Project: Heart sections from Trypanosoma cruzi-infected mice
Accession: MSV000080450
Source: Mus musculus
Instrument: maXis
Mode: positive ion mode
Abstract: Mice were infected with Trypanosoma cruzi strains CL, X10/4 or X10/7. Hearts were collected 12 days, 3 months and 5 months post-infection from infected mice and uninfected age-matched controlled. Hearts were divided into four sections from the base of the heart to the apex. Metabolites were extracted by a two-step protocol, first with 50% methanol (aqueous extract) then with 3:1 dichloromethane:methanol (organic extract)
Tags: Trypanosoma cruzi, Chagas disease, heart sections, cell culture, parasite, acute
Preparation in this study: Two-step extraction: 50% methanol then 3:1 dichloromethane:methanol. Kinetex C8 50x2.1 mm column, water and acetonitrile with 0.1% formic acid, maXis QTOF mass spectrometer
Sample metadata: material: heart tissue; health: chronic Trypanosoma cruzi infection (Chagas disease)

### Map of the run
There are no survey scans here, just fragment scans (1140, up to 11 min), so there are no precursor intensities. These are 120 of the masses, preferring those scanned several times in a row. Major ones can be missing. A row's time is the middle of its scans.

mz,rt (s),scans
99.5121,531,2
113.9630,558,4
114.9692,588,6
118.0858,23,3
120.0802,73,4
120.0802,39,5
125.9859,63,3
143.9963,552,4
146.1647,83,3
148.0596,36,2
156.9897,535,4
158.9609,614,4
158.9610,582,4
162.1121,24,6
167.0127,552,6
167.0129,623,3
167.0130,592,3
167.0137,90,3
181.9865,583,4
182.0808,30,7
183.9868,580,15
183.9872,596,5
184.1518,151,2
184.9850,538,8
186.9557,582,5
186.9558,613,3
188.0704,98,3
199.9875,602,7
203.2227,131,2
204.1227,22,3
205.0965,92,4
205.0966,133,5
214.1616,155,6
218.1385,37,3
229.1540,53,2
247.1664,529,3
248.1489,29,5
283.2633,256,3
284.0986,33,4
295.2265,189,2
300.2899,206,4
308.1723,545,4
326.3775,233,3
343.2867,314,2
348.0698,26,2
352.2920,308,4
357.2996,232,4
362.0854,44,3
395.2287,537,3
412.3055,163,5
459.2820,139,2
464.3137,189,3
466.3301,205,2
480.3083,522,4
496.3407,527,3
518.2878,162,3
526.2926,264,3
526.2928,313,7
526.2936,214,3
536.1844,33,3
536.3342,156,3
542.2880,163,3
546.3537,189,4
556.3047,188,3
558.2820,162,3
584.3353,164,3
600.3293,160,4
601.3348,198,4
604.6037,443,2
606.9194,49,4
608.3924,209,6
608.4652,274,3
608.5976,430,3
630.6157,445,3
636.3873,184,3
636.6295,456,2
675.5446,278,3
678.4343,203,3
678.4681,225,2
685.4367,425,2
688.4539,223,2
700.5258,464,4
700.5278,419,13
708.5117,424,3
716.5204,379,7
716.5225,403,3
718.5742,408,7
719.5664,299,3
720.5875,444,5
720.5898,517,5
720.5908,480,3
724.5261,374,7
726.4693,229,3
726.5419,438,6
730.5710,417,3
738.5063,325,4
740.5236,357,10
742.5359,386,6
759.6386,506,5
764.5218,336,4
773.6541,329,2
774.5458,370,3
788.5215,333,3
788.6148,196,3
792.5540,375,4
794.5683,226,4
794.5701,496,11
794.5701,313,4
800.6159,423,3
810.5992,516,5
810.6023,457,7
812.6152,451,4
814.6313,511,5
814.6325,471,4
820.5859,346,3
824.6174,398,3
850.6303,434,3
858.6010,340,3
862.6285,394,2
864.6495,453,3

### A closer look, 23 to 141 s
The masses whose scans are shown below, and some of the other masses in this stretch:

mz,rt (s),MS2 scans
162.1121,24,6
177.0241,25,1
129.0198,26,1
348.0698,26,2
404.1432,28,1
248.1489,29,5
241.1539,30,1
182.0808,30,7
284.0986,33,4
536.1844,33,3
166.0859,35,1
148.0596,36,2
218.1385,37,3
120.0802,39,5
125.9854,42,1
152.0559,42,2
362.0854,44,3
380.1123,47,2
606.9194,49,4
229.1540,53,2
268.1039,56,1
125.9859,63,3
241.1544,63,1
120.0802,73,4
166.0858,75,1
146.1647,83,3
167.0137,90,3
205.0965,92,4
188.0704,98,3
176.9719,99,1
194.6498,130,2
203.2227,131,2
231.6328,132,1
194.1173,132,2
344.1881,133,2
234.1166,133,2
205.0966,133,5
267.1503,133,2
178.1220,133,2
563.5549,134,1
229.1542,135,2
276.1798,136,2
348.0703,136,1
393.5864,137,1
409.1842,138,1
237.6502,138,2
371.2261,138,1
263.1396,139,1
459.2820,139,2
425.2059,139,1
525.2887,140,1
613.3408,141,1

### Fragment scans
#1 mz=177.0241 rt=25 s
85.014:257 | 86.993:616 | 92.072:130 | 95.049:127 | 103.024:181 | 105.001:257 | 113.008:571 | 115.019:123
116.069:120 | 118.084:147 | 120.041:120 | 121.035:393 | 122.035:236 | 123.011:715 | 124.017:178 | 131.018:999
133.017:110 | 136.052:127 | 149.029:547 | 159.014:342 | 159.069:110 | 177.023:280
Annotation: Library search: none. No formula scored well. Mass differences fit H2O to 159.014, CO to 149.029, CH2O2 to 131.018, CH2O2 + H2O to 113.008.

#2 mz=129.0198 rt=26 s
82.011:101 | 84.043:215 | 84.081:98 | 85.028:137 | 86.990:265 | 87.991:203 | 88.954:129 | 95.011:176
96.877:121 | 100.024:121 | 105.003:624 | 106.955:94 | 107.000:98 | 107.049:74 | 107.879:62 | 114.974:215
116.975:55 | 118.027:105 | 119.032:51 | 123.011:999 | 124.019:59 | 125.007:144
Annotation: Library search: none. No formula scored well. By mass alone: 85.028 C4H5O2+.

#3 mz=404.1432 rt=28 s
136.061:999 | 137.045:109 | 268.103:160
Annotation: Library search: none. Ranked ion formulas (unconfirmed): C23H22N3O2S+ 0.08.

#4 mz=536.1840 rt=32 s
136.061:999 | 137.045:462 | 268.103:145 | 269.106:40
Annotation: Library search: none. Ranked ion formulas (unconfirmed): C26H29F3N3O4S+ 0.45.

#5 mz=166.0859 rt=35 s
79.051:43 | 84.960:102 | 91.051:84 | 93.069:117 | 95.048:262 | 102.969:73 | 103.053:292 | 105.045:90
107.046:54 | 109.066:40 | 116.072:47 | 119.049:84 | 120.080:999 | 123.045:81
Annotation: Likely Phenylalanine, NC(Cc1ccccc1)C(=O)O (C9H11NO2, [M+H]+). Estimated probability 0.85. Class: Carboxylic acids and derivatives. A better scan would help confirm this.
Peaks: m/z 93.069 C7H9+ from *Cc1ccccc1 | m/z 95.048 C6H7O+ (C3H5NO lost) | m/z 103.053 C8H7+ (CH5NO2 lost) | m/z 119.049 C8H7O+ (CH5NO lost) | m/z 120.080 C8H10N+ phenylalanine immonium
Structure candidates for C9H11NO2 [M+H]+, most likely first: Phenylalanine, NC(Cc1ccccc1)C(=O)O 85% | none of these 15%

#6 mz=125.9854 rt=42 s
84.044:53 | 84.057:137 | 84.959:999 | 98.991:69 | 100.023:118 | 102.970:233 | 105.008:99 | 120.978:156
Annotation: Likely calcium adduct ion: CaC3H4NO2+. Estimated probability 0.89.

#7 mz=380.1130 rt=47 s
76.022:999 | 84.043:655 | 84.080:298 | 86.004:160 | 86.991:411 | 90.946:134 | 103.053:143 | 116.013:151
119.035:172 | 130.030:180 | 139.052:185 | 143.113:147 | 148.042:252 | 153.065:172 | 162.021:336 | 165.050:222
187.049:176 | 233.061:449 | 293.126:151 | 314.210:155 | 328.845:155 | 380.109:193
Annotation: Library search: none. No formula scored well. By mass alone: 84.080 C5H10N+.

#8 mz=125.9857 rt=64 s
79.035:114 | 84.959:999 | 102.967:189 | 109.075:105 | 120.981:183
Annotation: Likely calcium adduct ion: CaC3H4NO2+. Estimated probability 0.89.

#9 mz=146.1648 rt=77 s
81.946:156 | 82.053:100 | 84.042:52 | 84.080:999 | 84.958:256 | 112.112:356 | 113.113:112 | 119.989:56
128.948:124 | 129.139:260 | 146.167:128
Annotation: Ion formula C7H20N3+; adduct and structure open. Much of the strong signal is not assigned to this ion.

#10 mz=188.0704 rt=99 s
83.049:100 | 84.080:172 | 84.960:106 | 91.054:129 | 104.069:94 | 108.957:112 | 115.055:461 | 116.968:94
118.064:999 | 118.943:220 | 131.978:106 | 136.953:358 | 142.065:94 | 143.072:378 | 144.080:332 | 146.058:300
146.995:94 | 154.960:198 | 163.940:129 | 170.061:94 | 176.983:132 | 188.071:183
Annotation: Ion formula C11H10NO2+; adduct and structure open. Estimated probability 0.99.
Peaks: m/z 83.049 C5H7O+ (C6H3NO lost) | m/z 91.054 C7H7+ (C4H3NO2 lost) | m/z 115.055 C9H7+ (C2H3NO2 lost) | m/z 118.064 C8H8N+ (C3H2O2 lost) | m/z 142.065 C10H8N+ (CH2O2 lost) | m/z 144.080 C10H10N+ (CO2 lost) | m/z 170.061 C11H8NO+ (H2O lost) | m/z 188.071 C11H10NO2+ precursor

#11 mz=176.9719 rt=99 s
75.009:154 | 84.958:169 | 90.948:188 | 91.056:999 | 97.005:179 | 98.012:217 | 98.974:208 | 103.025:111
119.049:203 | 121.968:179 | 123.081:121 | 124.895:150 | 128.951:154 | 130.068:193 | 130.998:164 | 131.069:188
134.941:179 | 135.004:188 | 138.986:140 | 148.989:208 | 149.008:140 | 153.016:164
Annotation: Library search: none. No formula scored well. Mass differences fit HPO3 to 97.005.

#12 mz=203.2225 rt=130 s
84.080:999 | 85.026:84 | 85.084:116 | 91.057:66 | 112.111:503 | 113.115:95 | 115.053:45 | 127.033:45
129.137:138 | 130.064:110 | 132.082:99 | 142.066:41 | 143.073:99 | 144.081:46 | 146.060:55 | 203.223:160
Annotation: Likely Spermine, NCCCNCCCCNCCCN (C10H26N4, [M+H]+). Estimated probability 0.83. Class: Organonitrogen compounds. A better scan would help confirm this.
Peaks: m/z 84.080 C5H10N+ | m/z 129.137 C7H17N2+ from *CCCCNCCCN | m/z 203.223 C10H27N4+ precursor
Structure candidates for C10H26N4 [M+H]+, most likely first: Spermine, NCCCNCCCCNCCCN 83% | none of these 17%

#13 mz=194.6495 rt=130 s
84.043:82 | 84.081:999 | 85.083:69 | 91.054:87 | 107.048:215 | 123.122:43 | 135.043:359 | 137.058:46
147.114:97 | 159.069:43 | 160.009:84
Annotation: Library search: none. No formula scored well.

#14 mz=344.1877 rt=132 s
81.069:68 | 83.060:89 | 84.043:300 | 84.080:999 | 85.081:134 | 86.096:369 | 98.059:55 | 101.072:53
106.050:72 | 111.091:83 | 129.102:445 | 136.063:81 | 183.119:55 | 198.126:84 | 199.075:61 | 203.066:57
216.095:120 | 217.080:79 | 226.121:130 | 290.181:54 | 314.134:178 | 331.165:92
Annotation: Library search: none. No formula scored well. By mass alone: 129.102 C6H13N2O+, 111.091 C6H11N2+, 101.072 C4H9N2O+, 86.096 C5H12N+, 84.080 C5H10N+, 81.069 C6H9+.

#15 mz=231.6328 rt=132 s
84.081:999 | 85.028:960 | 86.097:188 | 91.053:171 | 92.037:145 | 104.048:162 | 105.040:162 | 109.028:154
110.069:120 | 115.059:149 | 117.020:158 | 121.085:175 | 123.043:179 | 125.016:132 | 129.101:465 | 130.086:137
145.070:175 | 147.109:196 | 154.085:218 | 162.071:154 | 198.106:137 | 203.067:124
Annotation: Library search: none. No formula scored well.

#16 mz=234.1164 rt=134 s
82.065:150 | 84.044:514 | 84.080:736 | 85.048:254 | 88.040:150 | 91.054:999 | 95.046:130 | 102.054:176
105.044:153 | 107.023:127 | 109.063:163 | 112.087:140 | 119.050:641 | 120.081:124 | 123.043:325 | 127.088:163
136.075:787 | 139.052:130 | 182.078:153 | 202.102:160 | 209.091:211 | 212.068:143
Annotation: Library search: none. Ranked ion formulas (unconfirmed): C10H20NO3S+ 0.39. By mass alone: 102.054 C4H8NO2+, 88.040 C3H6NO2+, 84.080 C5H10N+, 84.044 C4H6NO+, 82.065 C5H8N+.

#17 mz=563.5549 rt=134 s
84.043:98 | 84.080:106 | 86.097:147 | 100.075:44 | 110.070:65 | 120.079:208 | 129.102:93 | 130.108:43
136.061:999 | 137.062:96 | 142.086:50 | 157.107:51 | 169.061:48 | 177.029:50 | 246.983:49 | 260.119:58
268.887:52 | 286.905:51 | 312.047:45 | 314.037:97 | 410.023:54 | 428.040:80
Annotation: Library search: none. No formula scored well. By mass alone: 129.102 C6H13N2O+, 86.097 C5H12N+, 84.080 C5H10N+.

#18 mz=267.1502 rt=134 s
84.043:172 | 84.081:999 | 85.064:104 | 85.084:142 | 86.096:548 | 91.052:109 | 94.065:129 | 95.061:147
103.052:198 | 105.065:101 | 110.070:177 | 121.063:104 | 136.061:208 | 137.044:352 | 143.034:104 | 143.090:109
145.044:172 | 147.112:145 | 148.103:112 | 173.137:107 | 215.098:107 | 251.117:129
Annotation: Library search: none. No formula scored well. By mass alone: 173.137 C7H17N4O+, 95.061 C5H7N2+, 94.065 C6H8N+, 86.096 C5H12N+, 84.081 C5H10N+.

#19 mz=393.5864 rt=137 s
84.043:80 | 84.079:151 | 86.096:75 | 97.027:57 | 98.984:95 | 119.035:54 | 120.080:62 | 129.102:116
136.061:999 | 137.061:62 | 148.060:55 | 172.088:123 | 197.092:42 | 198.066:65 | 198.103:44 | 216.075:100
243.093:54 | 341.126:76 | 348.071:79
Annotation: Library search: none. No formula scored well. By mass alone: 120.080 C8H10N+, 86.096 C5H12N+, 84.079 C5H10N+.

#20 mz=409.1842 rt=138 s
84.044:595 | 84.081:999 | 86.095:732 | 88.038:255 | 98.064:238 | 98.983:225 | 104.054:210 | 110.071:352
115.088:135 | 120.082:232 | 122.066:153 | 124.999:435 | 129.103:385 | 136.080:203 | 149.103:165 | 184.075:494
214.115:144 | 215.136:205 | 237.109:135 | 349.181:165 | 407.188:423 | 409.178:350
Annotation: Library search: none. No formula scored well. By mass alone: 88.038 C3H6NO2+, 86.095 C5H12N+, 84.081 C5H10N+.

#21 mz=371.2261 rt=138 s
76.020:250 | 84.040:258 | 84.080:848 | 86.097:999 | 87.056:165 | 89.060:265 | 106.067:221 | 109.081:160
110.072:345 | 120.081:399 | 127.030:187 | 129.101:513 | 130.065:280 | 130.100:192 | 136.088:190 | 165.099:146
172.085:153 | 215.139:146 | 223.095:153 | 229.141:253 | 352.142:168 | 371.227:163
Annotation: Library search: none. No formula scored well. By mass alone: 130.065 C9H8N+, 120.081 C8H10N+, 89.060 C4H9O2+, 86.097 C5H12N+, 84.080 C5H10N+.

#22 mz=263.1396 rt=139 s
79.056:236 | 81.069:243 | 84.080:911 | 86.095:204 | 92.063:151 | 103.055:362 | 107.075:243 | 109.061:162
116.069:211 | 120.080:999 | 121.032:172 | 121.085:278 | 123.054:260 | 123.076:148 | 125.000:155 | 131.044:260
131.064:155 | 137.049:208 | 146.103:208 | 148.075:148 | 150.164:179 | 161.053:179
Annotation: Ion C14H19N2O3+, likely [M+H]+ of C14H18N2O3; structure open. A better scan would help confirm this. Estimated probability 0.71.
Peaks: m/z 81.069 C6H9+ (C8H10N2O3 lost) | m/z 84.080 C5H10N+ (C9H9NO3 lost) | m/z 86.095 C5H12N+ (C9H7NO3 lost) | m/z 109.061 C2H9N2O3+ (C12H10 lost) | m/z 116.069 C5H10NO2+ (C9H9NO lost) | m/z 120.080 C8H10N+ (C6H9NO3 lost) | m/z 123.054 C6H7N2O+ (C8H12O2 lost) | m/z 123.076 C3H11N2O3+ (C11H8 lost) | m/z 131.044 C4H7N2O3+ (C10H12 lost) | m/z 148.075 C9H10NO+ (C5H9NO2 lost)

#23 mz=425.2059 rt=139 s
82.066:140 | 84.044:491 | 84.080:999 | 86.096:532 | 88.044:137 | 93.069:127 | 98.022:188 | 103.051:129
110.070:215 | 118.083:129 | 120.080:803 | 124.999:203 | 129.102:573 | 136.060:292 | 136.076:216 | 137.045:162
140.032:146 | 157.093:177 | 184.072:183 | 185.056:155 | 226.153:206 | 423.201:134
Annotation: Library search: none. No formula scored well. By mass alone: 136.076 C8H10NO+, 120.080 C8H10N+, 86.096 C5H12N+, 84.080 C5H10N+, 84.044 C4H6NO+, 82.066 C5H8N+.

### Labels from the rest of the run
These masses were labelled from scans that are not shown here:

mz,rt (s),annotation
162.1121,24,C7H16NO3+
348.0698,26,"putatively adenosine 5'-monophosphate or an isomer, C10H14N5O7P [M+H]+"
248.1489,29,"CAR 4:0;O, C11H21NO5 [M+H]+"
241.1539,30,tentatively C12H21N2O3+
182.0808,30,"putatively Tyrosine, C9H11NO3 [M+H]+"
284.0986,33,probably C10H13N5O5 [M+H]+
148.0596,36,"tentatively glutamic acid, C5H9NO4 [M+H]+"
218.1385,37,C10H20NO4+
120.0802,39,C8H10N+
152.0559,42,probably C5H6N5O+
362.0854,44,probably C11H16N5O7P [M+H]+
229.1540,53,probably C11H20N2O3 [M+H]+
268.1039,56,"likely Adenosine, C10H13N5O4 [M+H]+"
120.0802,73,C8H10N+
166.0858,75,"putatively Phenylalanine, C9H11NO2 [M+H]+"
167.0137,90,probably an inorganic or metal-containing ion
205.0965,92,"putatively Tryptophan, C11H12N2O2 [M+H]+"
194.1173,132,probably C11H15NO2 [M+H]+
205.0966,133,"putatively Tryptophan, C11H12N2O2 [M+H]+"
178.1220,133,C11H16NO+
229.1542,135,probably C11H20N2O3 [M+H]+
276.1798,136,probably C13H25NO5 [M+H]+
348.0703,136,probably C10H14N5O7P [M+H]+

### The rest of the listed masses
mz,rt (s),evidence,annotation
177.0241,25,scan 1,not assigned
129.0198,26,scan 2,not assigned
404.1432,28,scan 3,not assigned
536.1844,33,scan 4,not assigned
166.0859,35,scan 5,"likely Phenylalanine, C9H11NO2 [M+H]+"
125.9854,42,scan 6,probably a calcium adduct ion
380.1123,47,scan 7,not assigned
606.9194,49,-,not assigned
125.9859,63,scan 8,probably a calcium adduct ion
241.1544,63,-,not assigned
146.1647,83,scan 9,probably C7H20N3+ (the spectrum may be mixed)
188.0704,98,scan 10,C11H10NO2+
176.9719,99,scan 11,not assigned
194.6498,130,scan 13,not assigned
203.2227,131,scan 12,"likely Spermine, C10H26N4 [M+H]+"
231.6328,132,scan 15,not assigned
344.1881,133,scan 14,not assigned
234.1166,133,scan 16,not assigned
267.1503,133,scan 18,not assigned
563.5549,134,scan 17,not assigned
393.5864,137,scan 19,not assigned
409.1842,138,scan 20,not assigned
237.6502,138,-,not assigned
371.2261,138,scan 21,not assigned
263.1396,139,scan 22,probably C14H18N2O3 [M+H]+
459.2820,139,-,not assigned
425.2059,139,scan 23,not assigned
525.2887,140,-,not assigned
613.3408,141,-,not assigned